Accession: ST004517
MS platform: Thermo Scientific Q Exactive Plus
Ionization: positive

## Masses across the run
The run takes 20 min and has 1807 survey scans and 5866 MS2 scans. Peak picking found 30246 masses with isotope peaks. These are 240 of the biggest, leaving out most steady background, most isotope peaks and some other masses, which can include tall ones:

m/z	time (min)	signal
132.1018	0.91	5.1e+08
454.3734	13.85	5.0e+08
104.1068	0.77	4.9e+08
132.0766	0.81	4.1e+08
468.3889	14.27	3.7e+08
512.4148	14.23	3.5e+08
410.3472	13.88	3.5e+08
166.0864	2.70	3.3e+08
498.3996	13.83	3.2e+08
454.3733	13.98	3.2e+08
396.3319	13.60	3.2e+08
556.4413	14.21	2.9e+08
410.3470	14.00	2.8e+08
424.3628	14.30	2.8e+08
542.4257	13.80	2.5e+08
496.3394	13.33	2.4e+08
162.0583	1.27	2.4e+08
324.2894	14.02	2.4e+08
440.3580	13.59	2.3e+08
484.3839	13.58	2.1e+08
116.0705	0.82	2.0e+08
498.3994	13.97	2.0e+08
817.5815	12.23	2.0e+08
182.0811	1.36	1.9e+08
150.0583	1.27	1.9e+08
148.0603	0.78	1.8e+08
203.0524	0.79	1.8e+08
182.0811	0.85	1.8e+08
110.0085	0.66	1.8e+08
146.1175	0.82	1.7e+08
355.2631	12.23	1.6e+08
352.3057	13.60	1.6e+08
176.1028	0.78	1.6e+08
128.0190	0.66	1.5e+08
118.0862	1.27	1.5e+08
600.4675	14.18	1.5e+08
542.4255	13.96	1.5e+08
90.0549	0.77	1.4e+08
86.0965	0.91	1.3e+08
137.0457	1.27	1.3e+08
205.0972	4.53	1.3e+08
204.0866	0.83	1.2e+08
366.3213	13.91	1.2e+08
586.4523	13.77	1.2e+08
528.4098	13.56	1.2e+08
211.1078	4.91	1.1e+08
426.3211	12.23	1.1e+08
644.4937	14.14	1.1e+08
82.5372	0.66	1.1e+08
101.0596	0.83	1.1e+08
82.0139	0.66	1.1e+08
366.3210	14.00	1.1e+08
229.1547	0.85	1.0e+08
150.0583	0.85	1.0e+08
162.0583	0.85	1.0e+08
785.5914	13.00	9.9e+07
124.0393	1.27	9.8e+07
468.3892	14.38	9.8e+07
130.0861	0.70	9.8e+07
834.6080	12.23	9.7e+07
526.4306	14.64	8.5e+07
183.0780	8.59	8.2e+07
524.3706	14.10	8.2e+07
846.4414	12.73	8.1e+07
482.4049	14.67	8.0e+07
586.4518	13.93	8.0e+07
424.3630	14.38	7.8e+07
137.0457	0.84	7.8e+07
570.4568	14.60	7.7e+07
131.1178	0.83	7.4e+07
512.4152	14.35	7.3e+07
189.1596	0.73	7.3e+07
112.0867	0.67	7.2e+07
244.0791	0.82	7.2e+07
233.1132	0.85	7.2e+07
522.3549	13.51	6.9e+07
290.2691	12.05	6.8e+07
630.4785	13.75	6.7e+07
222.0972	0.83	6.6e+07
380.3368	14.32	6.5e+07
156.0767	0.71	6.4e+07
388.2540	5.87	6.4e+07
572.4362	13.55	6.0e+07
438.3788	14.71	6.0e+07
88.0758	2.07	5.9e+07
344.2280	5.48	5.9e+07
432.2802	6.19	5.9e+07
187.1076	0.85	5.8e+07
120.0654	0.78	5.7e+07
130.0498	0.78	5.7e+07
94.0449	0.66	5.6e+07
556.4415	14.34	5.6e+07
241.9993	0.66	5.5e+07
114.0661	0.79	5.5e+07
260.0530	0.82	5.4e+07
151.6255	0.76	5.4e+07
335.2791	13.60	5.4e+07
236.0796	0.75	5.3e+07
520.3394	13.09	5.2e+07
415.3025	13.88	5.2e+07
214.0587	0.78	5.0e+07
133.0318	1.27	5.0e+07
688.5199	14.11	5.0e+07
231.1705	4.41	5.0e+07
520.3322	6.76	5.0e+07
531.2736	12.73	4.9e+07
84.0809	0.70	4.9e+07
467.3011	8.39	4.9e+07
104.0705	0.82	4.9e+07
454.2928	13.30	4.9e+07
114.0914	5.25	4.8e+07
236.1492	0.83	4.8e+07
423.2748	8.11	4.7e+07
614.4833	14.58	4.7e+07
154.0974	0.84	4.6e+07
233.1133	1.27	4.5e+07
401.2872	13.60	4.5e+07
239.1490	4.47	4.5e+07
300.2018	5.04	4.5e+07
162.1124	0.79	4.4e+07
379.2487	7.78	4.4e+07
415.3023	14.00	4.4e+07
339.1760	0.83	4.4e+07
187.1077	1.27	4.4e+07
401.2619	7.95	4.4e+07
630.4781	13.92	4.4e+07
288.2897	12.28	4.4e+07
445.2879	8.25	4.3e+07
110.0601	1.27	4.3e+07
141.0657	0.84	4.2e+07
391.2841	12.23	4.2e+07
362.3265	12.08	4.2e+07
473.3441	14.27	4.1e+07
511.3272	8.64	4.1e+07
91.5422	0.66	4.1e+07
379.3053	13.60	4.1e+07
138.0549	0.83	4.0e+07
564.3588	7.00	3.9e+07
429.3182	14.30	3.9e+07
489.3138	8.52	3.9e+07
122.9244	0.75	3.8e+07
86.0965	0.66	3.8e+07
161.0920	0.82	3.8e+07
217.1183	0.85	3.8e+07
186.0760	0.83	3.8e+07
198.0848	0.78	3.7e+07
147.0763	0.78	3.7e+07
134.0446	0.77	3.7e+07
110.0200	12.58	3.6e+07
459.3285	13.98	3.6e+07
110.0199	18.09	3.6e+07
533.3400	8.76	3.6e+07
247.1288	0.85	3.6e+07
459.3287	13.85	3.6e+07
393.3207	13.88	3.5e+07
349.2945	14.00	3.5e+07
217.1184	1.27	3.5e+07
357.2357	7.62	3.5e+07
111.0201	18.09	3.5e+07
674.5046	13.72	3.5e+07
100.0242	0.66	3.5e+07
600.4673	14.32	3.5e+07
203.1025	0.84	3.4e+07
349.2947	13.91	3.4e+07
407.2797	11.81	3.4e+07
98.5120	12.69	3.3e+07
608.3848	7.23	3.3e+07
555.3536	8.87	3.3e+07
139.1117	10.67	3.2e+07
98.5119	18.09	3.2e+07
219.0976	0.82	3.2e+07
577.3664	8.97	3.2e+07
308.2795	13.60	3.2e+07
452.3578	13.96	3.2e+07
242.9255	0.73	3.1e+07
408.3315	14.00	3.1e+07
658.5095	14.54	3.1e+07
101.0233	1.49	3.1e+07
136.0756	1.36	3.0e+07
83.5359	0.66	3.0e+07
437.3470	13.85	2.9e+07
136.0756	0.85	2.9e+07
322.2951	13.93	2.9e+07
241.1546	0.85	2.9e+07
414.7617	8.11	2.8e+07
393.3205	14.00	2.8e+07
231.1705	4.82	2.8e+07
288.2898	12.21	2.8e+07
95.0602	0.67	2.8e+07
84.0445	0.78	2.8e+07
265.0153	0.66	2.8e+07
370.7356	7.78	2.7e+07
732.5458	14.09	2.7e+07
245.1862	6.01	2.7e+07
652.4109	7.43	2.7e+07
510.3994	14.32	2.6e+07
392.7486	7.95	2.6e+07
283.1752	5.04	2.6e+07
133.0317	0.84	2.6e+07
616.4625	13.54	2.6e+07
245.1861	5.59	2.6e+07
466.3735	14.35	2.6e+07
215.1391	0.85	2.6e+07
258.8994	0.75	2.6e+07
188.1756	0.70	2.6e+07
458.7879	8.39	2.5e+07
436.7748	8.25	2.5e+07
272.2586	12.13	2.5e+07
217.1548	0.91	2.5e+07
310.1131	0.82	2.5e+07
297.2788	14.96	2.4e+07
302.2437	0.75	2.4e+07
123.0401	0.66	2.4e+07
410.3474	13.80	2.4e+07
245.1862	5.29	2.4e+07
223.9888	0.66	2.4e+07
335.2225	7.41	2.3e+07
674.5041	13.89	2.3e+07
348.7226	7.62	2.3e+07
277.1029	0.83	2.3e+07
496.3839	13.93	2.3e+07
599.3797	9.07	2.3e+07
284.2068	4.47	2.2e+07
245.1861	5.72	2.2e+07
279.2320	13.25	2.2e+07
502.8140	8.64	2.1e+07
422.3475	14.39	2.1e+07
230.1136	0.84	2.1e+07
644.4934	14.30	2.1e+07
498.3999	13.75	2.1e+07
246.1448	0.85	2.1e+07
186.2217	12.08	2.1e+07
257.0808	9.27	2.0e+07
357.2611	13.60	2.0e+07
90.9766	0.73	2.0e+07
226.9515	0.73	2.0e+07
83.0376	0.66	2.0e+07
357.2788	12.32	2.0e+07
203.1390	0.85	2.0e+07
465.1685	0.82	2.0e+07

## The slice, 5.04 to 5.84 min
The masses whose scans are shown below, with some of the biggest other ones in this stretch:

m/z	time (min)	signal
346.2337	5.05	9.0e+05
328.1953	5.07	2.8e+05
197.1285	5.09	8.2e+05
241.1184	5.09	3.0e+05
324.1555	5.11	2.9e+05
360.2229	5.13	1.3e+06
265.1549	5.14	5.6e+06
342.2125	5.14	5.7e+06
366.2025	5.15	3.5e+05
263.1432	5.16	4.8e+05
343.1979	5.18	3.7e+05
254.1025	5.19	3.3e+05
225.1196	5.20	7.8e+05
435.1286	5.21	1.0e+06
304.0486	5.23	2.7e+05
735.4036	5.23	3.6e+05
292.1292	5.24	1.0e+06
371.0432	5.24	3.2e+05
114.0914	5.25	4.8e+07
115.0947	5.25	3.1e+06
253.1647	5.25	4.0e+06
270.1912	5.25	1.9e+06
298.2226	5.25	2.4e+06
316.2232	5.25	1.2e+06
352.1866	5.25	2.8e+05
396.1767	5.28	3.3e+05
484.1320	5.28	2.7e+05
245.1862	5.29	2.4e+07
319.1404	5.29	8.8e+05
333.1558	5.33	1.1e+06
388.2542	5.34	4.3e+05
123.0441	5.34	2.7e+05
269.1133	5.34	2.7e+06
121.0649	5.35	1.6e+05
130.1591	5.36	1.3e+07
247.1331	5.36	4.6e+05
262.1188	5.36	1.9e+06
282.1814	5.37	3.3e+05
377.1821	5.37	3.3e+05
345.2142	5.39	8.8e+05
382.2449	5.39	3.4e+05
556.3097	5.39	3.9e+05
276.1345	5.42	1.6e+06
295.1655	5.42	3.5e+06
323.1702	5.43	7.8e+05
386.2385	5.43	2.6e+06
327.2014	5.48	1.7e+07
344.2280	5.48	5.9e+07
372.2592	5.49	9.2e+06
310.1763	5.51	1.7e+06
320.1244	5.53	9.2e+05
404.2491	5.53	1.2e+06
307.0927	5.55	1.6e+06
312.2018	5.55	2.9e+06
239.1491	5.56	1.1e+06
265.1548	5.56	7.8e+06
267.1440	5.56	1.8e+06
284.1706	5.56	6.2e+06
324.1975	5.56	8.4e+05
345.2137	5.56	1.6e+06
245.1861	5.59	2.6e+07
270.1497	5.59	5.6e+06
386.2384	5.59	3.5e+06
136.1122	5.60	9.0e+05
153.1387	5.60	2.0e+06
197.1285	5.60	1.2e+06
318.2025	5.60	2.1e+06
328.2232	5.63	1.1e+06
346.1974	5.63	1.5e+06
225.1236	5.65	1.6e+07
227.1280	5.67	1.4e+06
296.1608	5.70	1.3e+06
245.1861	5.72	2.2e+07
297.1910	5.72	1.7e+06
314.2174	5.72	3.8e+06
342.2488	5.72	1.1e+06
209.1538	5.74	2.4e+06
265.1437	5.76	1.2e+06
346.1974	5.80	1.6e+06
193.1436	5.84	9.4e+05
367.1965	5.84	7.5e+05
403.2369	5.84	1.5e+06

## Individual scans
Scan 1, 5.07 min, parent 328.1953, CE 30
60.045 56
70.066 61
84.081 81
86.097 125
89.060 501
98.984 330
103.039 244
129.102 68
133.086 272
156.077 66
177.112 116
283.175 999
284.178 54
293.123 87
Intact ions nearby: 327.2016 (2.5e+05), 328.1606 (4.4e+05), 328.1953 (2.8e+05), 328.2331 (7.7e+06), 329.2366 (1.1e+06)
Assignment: Low-mass fragments fit 129.102 C6H13N2O+, 103.039 C4H7O3+, 89.060 C4H9O2+, 86.097 C5H12N+, 84.081 C5H10N+, 70.066 C4H8N+, 60.045 C2H6NO+. Often a marker: 89.060 (polyethylene glycol unit); isomers are possible. The spectrum may be mixed.

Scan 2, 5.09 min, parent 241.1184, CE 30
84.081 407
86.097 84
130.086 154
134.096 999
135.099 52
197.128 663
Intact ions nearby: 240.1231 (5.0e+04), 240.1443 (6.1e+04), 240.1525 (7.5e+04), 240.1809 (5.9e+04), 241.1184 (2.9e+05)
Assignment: Ion C11H17N2O4+, likely [M+H]+ of C11H16N2O4; structure open.
Candidates for C11H16N2O4 [M+H]+, with the chance of each: 12% NC(CCCCn1cccc1C(=O)O)C(=O)O (in silico) | 88% something else
Peak formulas, by exact mass: 197.128 = C10H17N2O2+ (CO2 lost) | 134.096 = C9H12N+ | 130.086 = C6H12NO2+ | 86.097 = C5H12N+ | 84.081 = C5H10N+

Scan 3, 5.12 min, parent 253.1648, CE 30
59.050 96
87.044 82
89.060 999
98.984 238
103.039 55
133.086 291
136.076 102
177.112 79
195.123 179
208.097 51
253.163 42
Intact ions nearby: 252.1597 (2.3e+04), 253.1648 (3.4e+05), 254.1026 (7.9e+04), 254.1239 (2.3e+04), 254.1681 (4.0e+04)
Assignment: Ion C11H25O6+, likely [M+H]+ of C11H24O6; structure open. Class: Organooxygen compounds.
Candidates for C11H24O6 [M+H]+, with the chance of each: 11% CC(CO)OCCOCCOCCOCCO (in silico) | 89% something else
Peak formulas, by exact mass: 253.163 = C11H25O6+ (precursor) | 195.123 = C8H19O5+ (C3H6O lost) | 177.112 = C8H17O4+ (C3H8O2 lost) | 103.039 = C4H7O3+ | 89.060 = C4H9O2+ | 87.044 = C4H7O2+ | 59.050 = C3H7O+

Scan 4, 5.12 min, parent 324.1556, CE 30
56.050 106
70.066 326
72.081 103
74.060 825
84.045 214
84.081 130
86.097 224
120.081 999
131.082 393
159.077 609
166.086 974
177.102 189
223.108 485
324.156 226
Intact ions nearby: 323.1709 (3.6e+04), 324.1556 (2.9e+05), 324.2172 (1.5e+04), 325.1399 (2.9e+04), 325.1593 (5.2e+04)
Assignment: Likely Thr-Gly-Phe, CC(O)C(N)C(=O)NCC(=O)NC(Cc1ccccc1)C(=O)O or a close isomer (C15H21N3O5, [M+H]+).
Peak formulas, by exact mass: 324.156 = C15H22N3O5+ (precursor) | 223.108 = C11H15N2O3+ | 177.102 = C10H13N2O+ | 166.086 = C9H12NO2+ | 159.077 = C6H11N2O3+ | 131.082 = C5H11N2O2+ | 120.081 = C8H10N+ | 86.097 = C5H12N+ | 84.081 = C5H10N+ | 84.045 = C4H6NO+ | 74.060 = C3H8NO+ | 72.081 = C4H10N+ | 70.066 = C4H8N+ | 56.050 = C3H6N+

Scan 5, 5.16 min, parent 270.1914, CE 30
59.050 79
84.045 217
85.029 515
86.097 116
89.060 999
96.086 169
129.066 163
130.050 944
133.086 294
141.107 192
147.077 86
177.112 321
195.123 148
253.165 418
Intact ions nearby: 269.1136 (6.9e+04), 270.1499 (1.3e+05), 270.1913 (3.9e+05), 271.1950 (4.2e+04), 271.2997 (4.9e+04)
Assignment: Appears at about the same time as scan 3, and together they fit one molecule, C11H24O6, as [M+H]+ there and [M+NH4]+ here. That would make the ion C11H28NO6+.
Peak formulas, by exact mass: 253.165 = C11H25O6+ (NH3 lost) | 195.123 = C8H19O5+ (C3H9NO lost) | 177.112 = C8H17O4+ | 89.060 = C4H9O2+ | 85.029 = C4H5O2+ | 59.050 = C3H7O+

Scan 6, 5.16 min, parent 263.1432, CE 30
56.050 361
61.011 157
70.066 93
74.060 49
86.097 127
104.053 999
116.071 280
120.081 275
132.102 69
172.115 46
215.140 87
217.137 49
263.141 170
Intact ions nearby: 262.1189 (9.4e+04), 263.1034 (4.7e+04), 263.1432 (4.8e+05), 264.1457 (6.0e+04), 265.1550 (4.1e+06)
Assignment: Ion C11H23N2O3S+, likely [M+H]+ of C11H22N2O3S; structure open.
Peak formulas, by exact mass: 263.141 = C11H23N2O3S+ (precursor) | 217.137 = C10H21N2OS+ (CH2O2 lost) | 215.140 = C10H19N2O3+ (CH4S lost) | 172.115 = C9H18NS+ (C2H5NO3 lost) | 132.102 = C6H14NO2+ | 120.081 = C8H10N+ | 116.071 = C5H10NO2+ | 104.053 = C4H10NS+ | 86.097 = C5H12N+ | 74.060 = C3H8NO+ | 70.066 = C4H8N+ | 61.011 = C2H5S+ | 56.050 = C3H6N+

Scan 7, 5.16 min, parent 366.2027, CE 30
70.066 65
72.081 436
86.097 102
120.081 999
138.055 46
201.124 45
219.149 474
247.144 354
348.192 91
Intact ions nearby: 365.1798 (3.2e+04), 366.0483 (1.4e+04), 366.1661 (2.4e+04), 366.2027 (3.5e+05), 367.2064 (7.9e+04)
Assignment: [M+H]+ of C18H27N3O5; a weak lead is Val-Phe-Thr, CC(C)C(N)C(=O)NC(Cc1ccccc1)C(=O)NC(C(=O)O)C(C)O or something close to it. Class: Polypeptides.
Peak formulas, by exact mass: 348.192 = C18H26N3O4+ (H2O lost) | 247.144 = C14H19N2O2+ | 219.149 = C13H19N2O+ | 201.124 = C9H17N2O3+ | 138.055 = C7H8NO2+ | 120.081 = C8H10N+ | 86.097 = C5H12N+ | 72.081 = C4H10N+ | 70.066 = C4H8N+

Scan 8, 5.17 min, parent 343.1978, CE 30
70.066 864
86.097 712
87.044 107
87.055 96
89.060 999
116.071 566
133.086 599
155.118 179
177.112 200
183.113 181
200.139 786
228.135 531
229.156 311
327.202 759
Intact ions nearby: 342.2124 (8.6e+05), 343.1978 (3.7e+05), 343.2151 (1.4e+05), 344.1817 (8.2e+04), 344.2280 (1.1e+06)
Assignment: Ion C15H27N4O5+, likely [M+H]+ of C15H26N4O5; structure open.
Peak formulas, by exact mass: 229.156 = C11H21N2O3+ | 228.135 = C10H18N3O3+ | 200.139 = C9H18N3O2+ | 183.113 = C9H15N2O2+ | 177.112 = C8H17O4+ | 155.118 = C8H15N2O+ | 116.071 = C5H10NO2+ | 89.060 = C4H9O2+ | 87.055 = C3H7N2O+ | 87.044 = C4H7O2+ | 86.097 = C5H12N+ | 70.066 = C4H8N+

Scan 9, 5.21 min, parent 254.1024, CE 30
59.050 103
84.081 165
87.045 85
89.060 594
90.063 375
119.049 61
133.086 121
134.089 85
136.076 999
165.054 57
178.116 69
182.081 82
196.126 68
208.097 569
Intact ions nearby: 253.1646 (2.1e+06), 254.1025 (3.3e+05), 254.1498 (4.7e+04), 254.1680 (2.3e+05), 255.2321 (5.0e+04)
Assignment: Likely N-Lactoyl-tyrosine (N-Lac-Tyr), CC(O)C(=O)NC(Cc1ccc(O)cc1)C(=O)O or a close isomer (C12H15NO5, [M+H]+). Class: Carboxylic acids and derivatives. The spectrum may be mixed.
Candidates for C12H15NO5 [M+H]+, with the chance of each: 50% N-Lactoyl-tyrosine (N-Lac-Tyr), CC(O)C(=O)NC(Cc1ccc(O)cc1)C(=O)O | 50% something else
Peak formulas, by exact mass: 208.097 = C11H14NO3+ (CH2O2 lost) | 182.081 = C9H12NO3+ (C3H4O2 lost) | 165.054 = C9H9O3+ (C3H7NO2 lost) | 136.076 = C8H10NO+ | 119.049 = C8H7O+ | 89.060 = C4H9O2+ | 87.045 = C4H7O2+ | 84.081 = C5H10N+ | 59.050 = C3H7O+

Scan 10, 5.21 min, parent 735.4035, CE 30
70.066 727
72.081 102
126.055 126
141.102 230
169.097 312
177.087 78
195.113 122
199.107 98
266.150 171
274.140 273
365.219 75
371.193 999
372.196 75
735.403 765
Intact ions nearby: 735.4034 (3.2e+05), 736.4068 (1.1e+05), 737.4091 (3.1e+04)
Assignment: Tentative composition C34H55N8O10+.
Peak formulas, by exact mass: 735.403 = C34H55N8O10+ (precursor) | 266.150 = C13H20N3O3+ | 199.107 = C9H15N2O3+ | 195.113 = C10H15N2O2+ | 177.087 = C6H13N2O4+ | 169.097 = C8H13N2O2+ | 141.102 = C7H13N2O+ | 126.055 = C6H8NO2+ | 72.081 = C4H10N+ | 70.066 = C4H8N+

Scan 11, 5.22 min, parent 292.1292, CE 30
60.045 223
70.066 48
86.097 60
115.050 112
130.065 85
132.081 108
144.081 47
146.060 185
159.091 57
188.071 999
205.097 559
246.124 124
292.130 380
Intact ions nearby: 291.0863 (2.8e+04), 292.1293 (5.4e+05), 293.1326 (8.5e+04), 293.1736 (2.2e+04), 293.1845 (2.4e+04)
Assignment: Likely NC(CO)C(=O)NC(Cc1c[nH]c2ccccc12)C(=O)O or a close isomer (C14H17N3O4, [M+H]+).
Peak formulas, by exact mass: 292.130 = C14H18N3O4+ (precursor) | 246.124 = C13H16N3O2+ (CH2O2 lost) | 205.097 = C11H13N2O2+ (C3H5NO2 lost) | 188.071 = C11H10NO2+ | 159.091 = C10H11N2+ | 146.060 = C9H8NO+ | 144.081 = C10H10N+ | 132.081 = C9H10N+ | 130.065 = C9H8N+ | 115.050 = C4H7N2O2+ | 86.097 = C5H12N+ | 70.066 = C4H8N+ | 60.045 = C2H6NO+

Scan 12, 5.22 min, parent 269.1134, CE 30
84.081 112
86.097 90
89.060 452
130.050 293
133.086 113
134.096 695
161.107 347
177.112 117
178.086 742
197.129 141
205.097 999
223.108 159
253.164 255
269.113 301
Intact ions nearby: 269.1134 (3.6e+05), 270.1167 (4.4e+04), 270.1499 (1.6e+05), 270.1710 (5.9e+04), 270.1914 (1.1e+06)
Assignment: Ion C12H17N2O5+, likely [M+H]+ of C12H16N2O5; structure open.
Candidates for C12H16N2O5 [M+H]+, with the chance of each: 18% NC(CCCCn1c(C=O)ccc1C(=O)O)C(=O)O (in silico) | 82% something else
Peak formulas, by exact mass: 269.113 = C12H17N2O5+ (precursor) | 223.108 = C11H15N2O3+ (CH2O2 lost) | 205.097 = C11H13N2O2+ (CH2O2 + H2O lost) | 197.129 = C10H17N2O2+ (C2O3 lost) | 178.086 = C10H12NO2+ (C2H5NO3 lost) | 161.107 = C10H13N2+ | 134.096 = C9H12N+ | 130.050 = C5H8NO3+ | 89.060 = C4H9O2+ | 86.097 = C5H12N+ | 84.081 = C5H10N+

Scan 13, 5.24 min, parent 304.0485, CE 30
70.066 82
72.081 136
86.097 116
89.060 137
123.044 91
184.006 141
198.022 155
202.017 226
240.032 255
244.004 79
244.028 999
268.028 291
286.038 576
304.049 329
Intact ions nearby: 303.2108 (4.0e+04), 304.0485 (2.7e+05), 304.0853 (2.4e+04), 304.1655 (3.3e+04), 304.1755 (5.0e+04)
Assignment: Ion C11H14NO7S+, likely [M+H]+ of C11H13NO7S; structure open.
Peak formulas, by exact mass: 304.049 = C11H14NO7S+ (precursor) | 286.038 = C11H12NO6S+ (H2O lost) | 268.028 = C11H10NO5S+ (2 H2O lost) | 244.028 = C9H10NO5S+ (C2H4O2 lost) | 240.032 = C10H10NO4S+ (CH2O2 + H2O lost) | 202.017 = C7H8NO4S+ | 198.022 = C8H8NO3S+ | 184.006 = C7H6NO3S+ | 123.044 = C7H7O2+ | 89.060 = C4H9O2+ | 72.081 = C4H10N+ | 70.066 = C4H8N+

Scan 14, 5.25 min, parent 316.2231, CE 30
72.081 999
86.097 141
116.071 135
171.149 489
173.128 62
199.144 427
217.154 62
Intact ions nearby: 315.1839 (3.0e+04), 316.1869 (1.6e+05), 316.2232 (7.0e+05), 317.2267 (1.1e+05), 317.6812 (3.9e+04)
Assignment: Likely CC(C)C(N)C(=O)NC(C(=O)NC(C(=O)O)C(C)C)C(C)C or a close isomer (C15H29N3O4, [M+H]+). Class: Polypeptides.
Peak formulas, by exact mass: 217.154 = C10H21N2O3+ (C5H9NO lost) | 199.144 = C10H19N2O2+ | 173.128 = C8H17N2O2+ | 171.149 = C9H19N2O+ | 116.071 = C5H10NO2+ | 86.097 = C5H12N+ | 72.081 = C4H10N+

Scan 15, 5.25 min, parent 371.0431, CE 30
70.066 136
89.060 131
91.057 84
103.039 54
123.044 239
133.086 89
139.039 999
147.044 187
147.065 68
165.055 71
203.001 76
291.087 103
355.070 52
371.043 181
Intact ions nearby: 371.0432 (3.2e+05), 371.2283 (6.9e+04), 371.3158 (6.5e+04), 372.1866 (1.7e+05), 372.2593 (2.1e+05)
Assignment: Neutral losses: SO3 to 291.087. Low-mass fragments fit 139.039 C7H7O3+, 123.044 C7H7O2+, 103.039 C4H7O3+, 89.060 C4H9O2+, 70.066 C4H8N+.

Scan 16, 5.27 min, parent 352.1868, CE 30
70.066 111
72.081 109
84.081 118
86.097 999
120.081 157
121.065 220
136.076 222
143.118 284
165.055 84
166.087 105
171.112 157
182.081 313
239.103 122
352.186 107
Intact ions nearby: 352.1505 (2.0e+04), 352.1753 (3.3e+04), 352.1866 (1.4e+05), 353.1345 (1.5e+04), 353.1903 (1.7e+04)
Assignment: [M+H]+ of C17H25N3O5; a weak lead is Gly-Ile-Tyr, CCC(C)C(NC(=O)CN)C(=O)NC(Cc1ccc(O)cc1)C(=O)O or something close to it.
Candidates for C17H25N3O5 [M+H]+, with the chance of each: 10% Gly-Ile-Tyr, CCC(C)C(NC(=O)CN)C(=O)NC(Cc1ccc(O)cc1)C(=O)O | 8% Gly-Leu-Tyr, CC(C)CC(NC(=O)CN)C(=O)NC(Cc1ccc(O)cc1)C(=O)O | 6% Leu-Gly-Tyr, CC(C)CC(N)C(=O)NCC(=O)NC(Cc1ccc(O)cc1)C(=O)O | 4% Ile-Gly-Tyr, CCC(C)C(N)C(=O)NCC(=O)NC(Cc1ccc(O)cc1)C(=O)O | 72% something else
Peak formulas, by exact mass: 352.186 = C17H26N3O5+ (precursor) | 239.103 = C11H15N2O4+ | 182.081 = C9H12NO3+ | 171.112 = C8H15N2O2+ | 166.087 = C9H12NO2+ | 165.055 = C9H9O3+ | 143.118 = C7H15N2O+ | 136.076 = C8H10NO+ | 121.065 = C8H9O+ | 120.081 = C8H10N+ | 86.097 = C5H12N+ | 84.081 = C5H10N+ | 72.081 = C4H10N+ | 70.066 = C4H8N+

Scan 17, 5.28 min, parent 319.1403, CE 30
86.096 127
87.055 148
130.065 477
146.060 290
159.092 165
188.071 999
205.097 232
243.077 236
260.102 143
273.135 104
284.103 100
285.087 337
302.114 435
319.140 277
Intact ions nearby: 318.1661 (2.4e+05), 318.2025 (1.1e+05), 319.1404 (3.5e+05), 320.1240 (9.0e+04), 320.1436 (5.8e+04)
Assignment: Likely Asn-Trp, NC(=O)CC(N)C(=O)NC(Cc1c[nH]c2ccccc12)C(=O)O or a close isomer (C15H18N4O4, [M+H]+).
Peak formulas, by exact mass: 319.140 = C15H19N4O4+ (precursor) | 302.114 = C15H16N3O4+ (NH3 lost) | 284.103 = C15H14N3O3+ (H2O + NH3 lost) | 273.135 = C14H17N4O2+ (CH2O2 lost) | 260.102 = C13H14N3O3+ (C2H5NO lost) | 243.077 = C13H11N2O3+ (C2H8N2O lost) | 205.097 = C11H13N2O2+ | 188.071 = C11H10NO2+ | 159.092 = C10H11N2+ | 146.060 = C9H8NO+ | 130.065 = C9H8N+ | 87.055 = C3H7N2O+ | 86.096 = C5H12N+

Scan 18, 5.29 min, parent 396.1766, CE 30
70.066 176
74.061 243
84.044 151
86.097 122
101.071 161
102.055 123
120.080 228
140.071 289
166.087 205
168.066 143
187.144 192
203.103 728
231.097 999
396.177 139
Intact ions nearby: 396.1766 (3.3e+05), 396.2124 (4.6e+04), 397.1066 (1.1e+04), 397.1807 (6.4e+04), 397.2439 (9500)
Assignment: [M+H]+ of C18H25N3O7; a weak lead is Thr-Glu-Phe, CC(O)C(N)C(=O)NC(CCC(=O)O)C(=O)NC(Cc1ccccc1)C(=O)O or something close to it.
Peak formulas, by exact mass: 396.177 = C18H26N3O7+ (precursor) | 231.097 = C9H15N2O5+ | 203.103 = C8H15N2O4+ | 187.144 = C9H19N2O2+ | 168.066 = C8H10NO3+ | 166.087 = C9H12NO2+ | 140.071 = C7H10NO2+ | 120.080 = C8H10N+ | 102.055 = C4H8NO2+ | 101.071 = C4H9N2O+ | 86.097 = C5H12N+ | 84.044 = C4H6NO+ | 74.061 = C3H8NO+ | 70.066 = C4H8N+

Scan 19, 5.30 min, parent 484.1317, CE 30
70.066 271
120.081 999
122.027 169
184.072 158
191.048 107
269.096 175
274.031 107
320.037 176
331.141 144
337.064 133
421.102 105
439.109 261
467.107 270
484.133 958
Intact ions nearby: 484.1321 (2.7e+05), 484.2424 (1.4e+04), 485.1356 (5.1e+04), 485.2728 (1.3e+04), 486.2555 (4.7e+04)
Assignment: Neutral losses: CH3NO to 439.109. Low-mass fragments fit 120.081 C8H10N+, 70.066 C4H8N+. Often a marker: 120.081 (phenylalanine immonium), 70.066 (proline immonium); isomers are possible.

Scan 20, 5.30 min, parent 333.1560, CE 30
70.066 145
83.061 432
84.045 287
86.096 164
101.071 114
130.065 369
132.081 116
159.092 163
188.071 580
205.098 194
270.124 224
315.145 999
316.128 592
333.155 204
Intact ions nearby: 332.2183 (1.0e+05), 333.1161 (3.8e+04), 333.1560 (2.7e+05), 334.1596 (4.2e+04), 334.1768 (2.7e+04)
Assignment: [M+H]+ of C16H20N4O4; a weak lead is Glutaminyl-tryptophan, NC(=O)CCC(N)C(=O)NC(Cc1c[nH]c2ccccc12)C(=O)O or something close to it. Class: Carboxylic acids and derivatives.
Peak formulas, by exact mass: 333.155 = C16H21N4O4+ (precursor) | 316.128 = C16H18N3O4+ (NH3 lost) | 315.145 = C16H19N4O3+ (H2O lost) | 270.124 = C15H16N3O2+ (CH5NO2 lost) | 205.098 = C11H13N2O2+ | 188.071 = C11H10NO2+ | 159.092 = C10H11N2+ | 132.081 = C9H10N+ | 130.065 = C9H8N+ | 101.071 = C4H9N2O+ | 86.096 = C5H12N+ | 84.045 = C4H6NO+ | 83.061 = C4H7N2+ | 70.066 = C4H8N+

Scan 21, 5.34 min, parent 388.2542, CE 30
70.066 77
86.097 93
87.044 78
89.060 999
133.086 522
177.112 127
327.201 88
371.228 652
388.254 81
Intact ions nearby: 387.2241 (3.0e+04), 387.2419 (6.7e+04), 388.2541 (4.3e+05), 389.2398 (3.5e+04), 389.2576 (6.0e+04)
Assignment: Best structure, with high confidence: Octaethylene glycol, OCCOCCOCCOCCOCCOCCOCCOCCO (C16H34O9, [M+NH4]+).
Candidates for C16H34O9 [M+NH4]+, with the chance of each: 90% Octaethylene glycol, OCCOCCOCCOCCOCCOCCOCCOCCO | 10% something else
Peak formulas, by exact mass: 388.254 = C16H38NO9+ (precursor) | 371.228 = C16H35O9+ (NH3 lost) | 327.201 = C14H31O8+ (C2H7NO lost) | 177.112 = C8H17O4+ | 89.060 = C4H9O2+ | 87.044 = C4H7O2+

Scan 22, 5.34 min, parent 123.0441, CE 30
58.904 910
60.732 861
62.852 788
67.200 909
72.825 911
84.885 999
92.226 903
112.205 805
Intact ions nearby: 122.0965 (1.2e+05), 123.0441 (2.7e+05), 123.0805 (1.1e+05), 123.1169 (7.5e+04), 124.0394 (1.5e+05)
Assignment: Composition C7H7O2+; not identified further. Possibly formed in the source. Some main peaks are unassigned, so the spectrum may be mixed.

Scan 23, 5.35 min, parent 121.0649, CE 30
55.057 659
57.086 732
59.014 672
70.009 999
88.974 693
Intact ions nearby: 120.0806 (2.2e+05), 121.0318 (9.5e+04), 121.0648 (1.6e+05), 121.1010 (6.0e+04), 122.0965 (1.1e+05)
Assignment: Tentative composition C8H9O+. Some main peaks are unassigned, so the spectrum may be mixed. The spectrum may be mixed.

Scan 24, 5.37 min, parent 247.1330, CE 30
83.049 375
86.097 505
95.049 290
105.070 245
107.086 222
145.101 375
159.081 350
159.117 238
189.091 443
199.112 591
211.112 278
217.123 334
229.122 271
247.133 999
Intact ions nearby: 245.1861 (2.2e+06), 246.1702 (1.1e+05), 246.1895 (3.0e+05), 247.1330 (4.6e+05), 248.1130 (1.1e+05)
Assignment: Neutral losses: H2O to 229.122, CH2O to 217.123, 2 H2O to 211.112. Low-mass fragments fit 159.117 C12H15+, 145.101 C11H13+, 107.086 C8H11+, 105.070 C8H9+, 95.049 C6H7O+, 86.097 C5H12N+, 83.049 C5H7O+. Often a marker: 86.097 (leucine or isoleucine immonium); isomers are possible.

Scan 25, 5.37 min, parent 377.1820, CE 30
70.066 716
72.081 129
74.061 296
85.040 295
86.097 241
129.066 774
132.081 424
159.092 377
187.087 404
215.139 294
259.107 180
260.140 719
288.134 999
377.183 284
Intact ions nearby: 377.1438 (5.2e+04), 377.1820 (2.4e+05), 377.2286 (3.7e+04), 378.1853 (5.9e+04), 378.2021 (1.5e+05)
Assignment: [M+H]+ of C18H24N4O5; a weak lead is CC(NC(=O)C(Cc1c[nH]c2ccccc12)NC(=O)C(N)C(C)O)C(=O)O or something close to it.
Peak formulas, by exact mass: 377.183 = C18H25N4O5+ (precursor) | 288.134 = C15H18N3O3+ (C3H7NO2 lost) | 260.140 = C14H18N3O2+ | 259.107 = C14H15N2O3+ | 215.139 = C10H19N2O3+ | 187.087 = C11H11N2O+ | 159.092 = C10H11N2+ | 132.081 = C9H10N+ | 129.066 = C5H9N2O2+ | 86.097 = C5H12N+ | 85.040 = C3H5N2O+ | 74.061 = C3H8NO+ | 72.081 = C4H10N+ | 70.066 = C4H8N+

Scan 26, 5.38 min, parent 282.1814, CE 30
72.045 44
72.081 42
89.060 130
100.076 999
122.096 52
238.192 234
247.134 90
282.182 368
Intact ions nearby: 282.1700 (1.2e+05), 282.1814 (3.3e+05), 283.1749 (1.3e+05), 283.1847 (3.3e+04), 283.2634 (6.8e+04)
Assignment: Composition C14H24N3O3+; not identified further.
Peak formulas, by exact mass: 282.182 = C14H24N3O3+ (precursor) | 238.192 = C13H24N3O+ (CO2 lost) | 122.096 = C8H12N+ | 100.076 = C5H10NO+ | 72.081 = C4H10N+ | 72.045 = C3H6NO+

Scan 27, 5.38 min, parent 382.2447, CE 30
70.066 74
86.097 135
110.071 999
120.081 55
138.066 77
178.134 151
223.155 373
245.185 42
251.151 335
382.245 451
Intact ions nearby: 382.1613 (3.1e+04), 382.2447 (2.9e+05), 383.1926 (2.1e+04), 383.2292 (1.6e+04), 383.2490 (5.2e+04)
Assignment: [M+H]+ of C18H31N5O4; a weak lead is CCC(C)C(NC(=O)C(Cc1cnc[nH]1)NC(=O)C(N)CC(C)C)C(=O)O or something close to it.
Peak formulas, by exact mass: 382.245 = C18H32N5O4+ (precursor) | 251.151 = C12H19N4O2+ | 245.185 = C12H25N2O3+ | 223.155 = C11H19N4O+ | 178.134 = C10H16N3+ | 138.066 = C6H8N3O+ | 120.081 = C8H10N+ | 110.071 = C5H8N3+ | 86.097 = C5H12N+ | 70.066 = C4H8N+

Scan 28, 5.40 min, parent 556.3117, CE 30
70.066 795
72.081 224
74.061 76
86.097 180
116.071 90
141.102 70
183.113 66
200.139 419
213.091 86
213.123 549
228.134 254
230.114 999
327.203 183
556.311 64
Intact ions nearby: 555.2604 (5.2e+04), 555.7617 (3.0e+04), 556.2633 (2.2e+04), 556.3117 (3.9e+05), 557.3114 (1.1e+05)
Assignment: Ion C24H42N7O8+, likely [M+H]+ of C24H41N7O8; structure open.
Peak formulas, by exact mass: 556.311 = C24H42N7O8+ (precursor) | 230.114 = C9H16N3O4+ | 228.134 = C10H18N3O3+ | 213.123 = C10H17N2O3+ | 213.091 = C14H13O2+ | 200.139 = C9H18N3O2+ | 183.113 = C9H15N2O2+ | 141.102 = C7H13N2O+ | 116.071 = C5H10NO2+ | 86.097 = C5H12N+ | 74.061 = C3H8NO+ | 72.081 = C4H10N+ | 70.066 = C4H8N+

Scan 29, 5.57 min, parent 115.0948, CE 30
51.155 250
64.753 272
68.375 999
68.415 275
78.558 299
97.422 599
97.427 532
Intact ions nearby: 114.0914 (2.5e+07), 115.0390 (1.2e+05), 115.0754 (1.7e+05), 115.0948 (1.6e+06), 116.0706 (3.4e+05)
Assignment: Tentative composition C6H12NO+. The selected precursor is its M+1 isotope peak.

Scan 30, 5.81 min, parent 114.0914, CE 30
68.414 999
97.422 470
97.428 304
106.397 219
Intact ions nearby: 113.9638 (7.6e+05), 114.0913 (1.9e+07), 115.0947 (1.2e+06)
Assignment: Tentative composition C6H12NO+. This scan alone may not settle the call. Some main peaks are unassigned, so the spectrum may be mixed.

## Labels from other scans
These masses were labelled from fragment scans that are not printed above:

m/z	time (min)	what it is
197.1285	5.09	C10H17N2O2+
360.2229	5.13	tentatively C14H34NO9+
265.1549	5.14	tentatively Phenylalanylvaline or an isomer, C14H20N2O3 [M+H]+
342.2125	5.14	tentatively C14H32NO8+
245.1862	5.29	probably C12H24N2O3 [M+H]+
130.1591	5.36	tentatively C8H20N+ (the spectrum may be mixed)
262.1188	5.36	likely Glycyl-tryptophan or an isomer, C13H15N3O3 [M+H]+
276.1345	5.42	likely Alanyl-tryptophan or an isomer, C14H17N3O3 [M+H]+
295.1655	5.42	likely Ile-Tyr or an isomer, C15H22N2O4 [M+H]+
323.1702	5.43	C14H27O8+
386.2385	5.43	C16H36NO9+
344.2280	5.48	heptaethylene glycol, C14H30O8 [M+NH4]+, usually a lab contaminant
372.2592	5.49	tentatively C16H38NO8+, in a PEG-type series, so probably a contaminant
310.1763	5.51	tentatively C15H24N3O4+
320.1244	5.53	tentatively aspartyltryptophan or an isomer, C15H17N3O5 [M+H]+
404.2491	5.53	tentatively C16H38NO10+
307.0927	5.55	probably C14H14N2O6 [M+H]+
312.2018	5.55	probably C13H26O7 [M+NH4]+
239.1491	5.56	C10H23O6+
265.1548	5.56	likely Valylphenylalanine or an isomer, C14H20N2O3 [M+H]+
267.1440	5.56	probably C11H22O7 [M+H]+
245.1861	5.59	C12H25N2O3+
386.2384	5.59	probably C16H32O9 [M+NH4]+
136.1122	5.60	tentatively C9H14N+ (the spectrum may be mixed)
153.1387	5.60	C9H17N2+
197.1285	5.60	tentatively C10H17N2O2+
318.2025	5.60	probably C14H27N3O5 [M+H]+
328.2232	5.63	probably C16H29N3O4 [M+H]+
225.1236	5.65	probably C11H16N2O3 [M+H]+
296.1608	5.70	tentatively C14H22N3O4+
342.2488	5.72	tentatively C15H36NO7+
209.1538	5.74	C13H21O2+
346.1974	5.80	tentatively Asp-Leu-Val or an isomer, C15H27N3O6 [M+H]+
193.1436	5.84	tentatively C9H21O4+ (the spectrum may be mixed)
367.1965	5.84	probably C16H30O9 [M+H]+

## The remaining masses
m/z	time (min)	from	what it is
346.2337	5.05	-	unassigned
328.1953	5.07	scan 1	unassigned
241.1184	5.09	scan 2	probably C11H16N2O4 [M+H]+
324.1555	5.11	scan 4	likely Thr-Gly-Phe or an isomer, C15H21N3O5 [M+H]+
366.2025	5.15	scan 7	tentatively Val-Phe-Thr or an isomer, C18H27N3O5 [M+H]+
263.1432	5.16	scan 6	probably C11H22N2O3S [M+H]+
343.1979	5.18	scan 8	probably C15H26N4O5 [M+H]+
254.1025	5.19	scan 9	likely N-Lactoyl-tyrosine (N-Lac-Tyr) or an isomer, C12H15NO5 [M+H]+ (the spectrum may be mixed)
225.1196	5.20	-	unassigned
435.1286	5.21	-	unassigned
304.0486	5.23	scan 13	probably C11H13NO7S [M+H]+
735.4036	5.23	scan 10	tentatively C34H55N8O10+
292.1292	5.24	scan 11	likely NC(CO)C(=O)NC(Cc1c[nH]c2ccccc12)C(=O)O or an isomer, C14H17N3O4 [M+H]+
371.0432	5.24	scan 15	unassigned
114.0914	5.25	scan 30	tentatively C6H12NO+ (the spectrum may be mixed)
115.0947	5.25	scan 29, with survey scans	probably an isotope peak of 114.0914
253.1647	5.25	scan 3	probably C11H24O6 [M+H]+
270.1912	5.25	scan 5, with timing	probably [M+NH4]+ of the molecule that gives 253.1647 (C11H24O6)
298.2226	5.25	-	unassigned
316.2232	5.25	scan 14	likely CC(C)C(N)C(=O)NC(C(=O)NC(C(=O)O)C(C)C)C(C)C or an isomer, C15H29N3O4 [M+H]+
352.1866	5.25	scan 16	tentatively Gly-Ile-Tyr or an isomer, C17H25N3O5 [M+H]+
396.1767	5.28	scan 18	tentatively Thr-Glu-Phe or an isomer, C18H25N3O7 [M+H]+
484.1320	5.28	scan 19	unassigned
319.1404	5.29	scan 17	likely Asn-Trp or an isomer, C15H18N4O4 [M+H]+
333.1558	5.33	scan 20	tentatively Glutaminyl-tryptophan or an isomer, C16H20N4O4 [M+H]+
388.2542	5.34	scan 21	Octaethylene glycol, C16H34O9 [M+NH4]+, usually a lab contaminant
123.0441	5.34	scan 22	probably C7H7O2+ (the spectrum may be mixed)
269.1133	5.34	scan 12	probably C12H16N2O5 [M+H]+
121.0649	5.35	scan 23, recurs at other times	tentatively C8H9O+ (the spectrum may be mixed) (perhaps background, or a peak's tail)
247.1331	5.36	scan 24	unassigned
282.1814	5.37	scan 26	C14H24N3O3+
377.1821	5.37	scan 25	tentatively CC(NC(=O)C(Cc1c[nH]c2ccccc12)NC(=O)C(N)C(C)O)C(=O)O or an isomer, C18H24N4O5 [M+H]+
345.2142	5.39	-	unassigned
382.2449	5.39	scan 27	tentatively CCC(C)C(NC(=O)C(Cc1cnc[nH]1)NC(=O)C(N)CC(C)C)C(=O)O or an isomer, C18H31N5O4 [M+H]+
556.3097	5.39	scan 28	probably C24H41N7O8 [M+H]+
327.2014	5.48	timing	probably [M+H]+ of the molecule that gives 344.2280 (heptaethylene glycol), usually a lab contaminant
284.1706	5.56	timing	probably [M+NH4]+ of the molecule that gives 267.1440 (C11H22O7)
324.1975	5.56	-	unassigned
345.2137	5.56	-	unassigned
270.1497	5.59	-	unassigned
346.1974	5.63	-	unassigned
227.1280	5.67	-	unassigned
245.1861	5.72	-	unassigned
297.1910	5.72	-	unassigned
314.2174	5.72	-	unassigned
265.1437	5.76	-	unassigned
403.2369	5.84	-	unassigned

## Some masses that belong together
- At 5.25 min, 2 masses probably come from one molecule, C11H24O6: 253.1647 [M+H]+ and 270.1912 [M+NH4]+.
- At 5.48 min, 2 masses probably come from one molecule, heptaethylene glycol (C14H30O8), usually a lab contaminant: 344.2280 [M+NH4]+ and 327.2014 [M+H]+.
- At 5.56 min, 2 masses probably come from one molecule, C11H22O7: 267.1440 [M+H]+ and 284.1706 [M+NH4]+.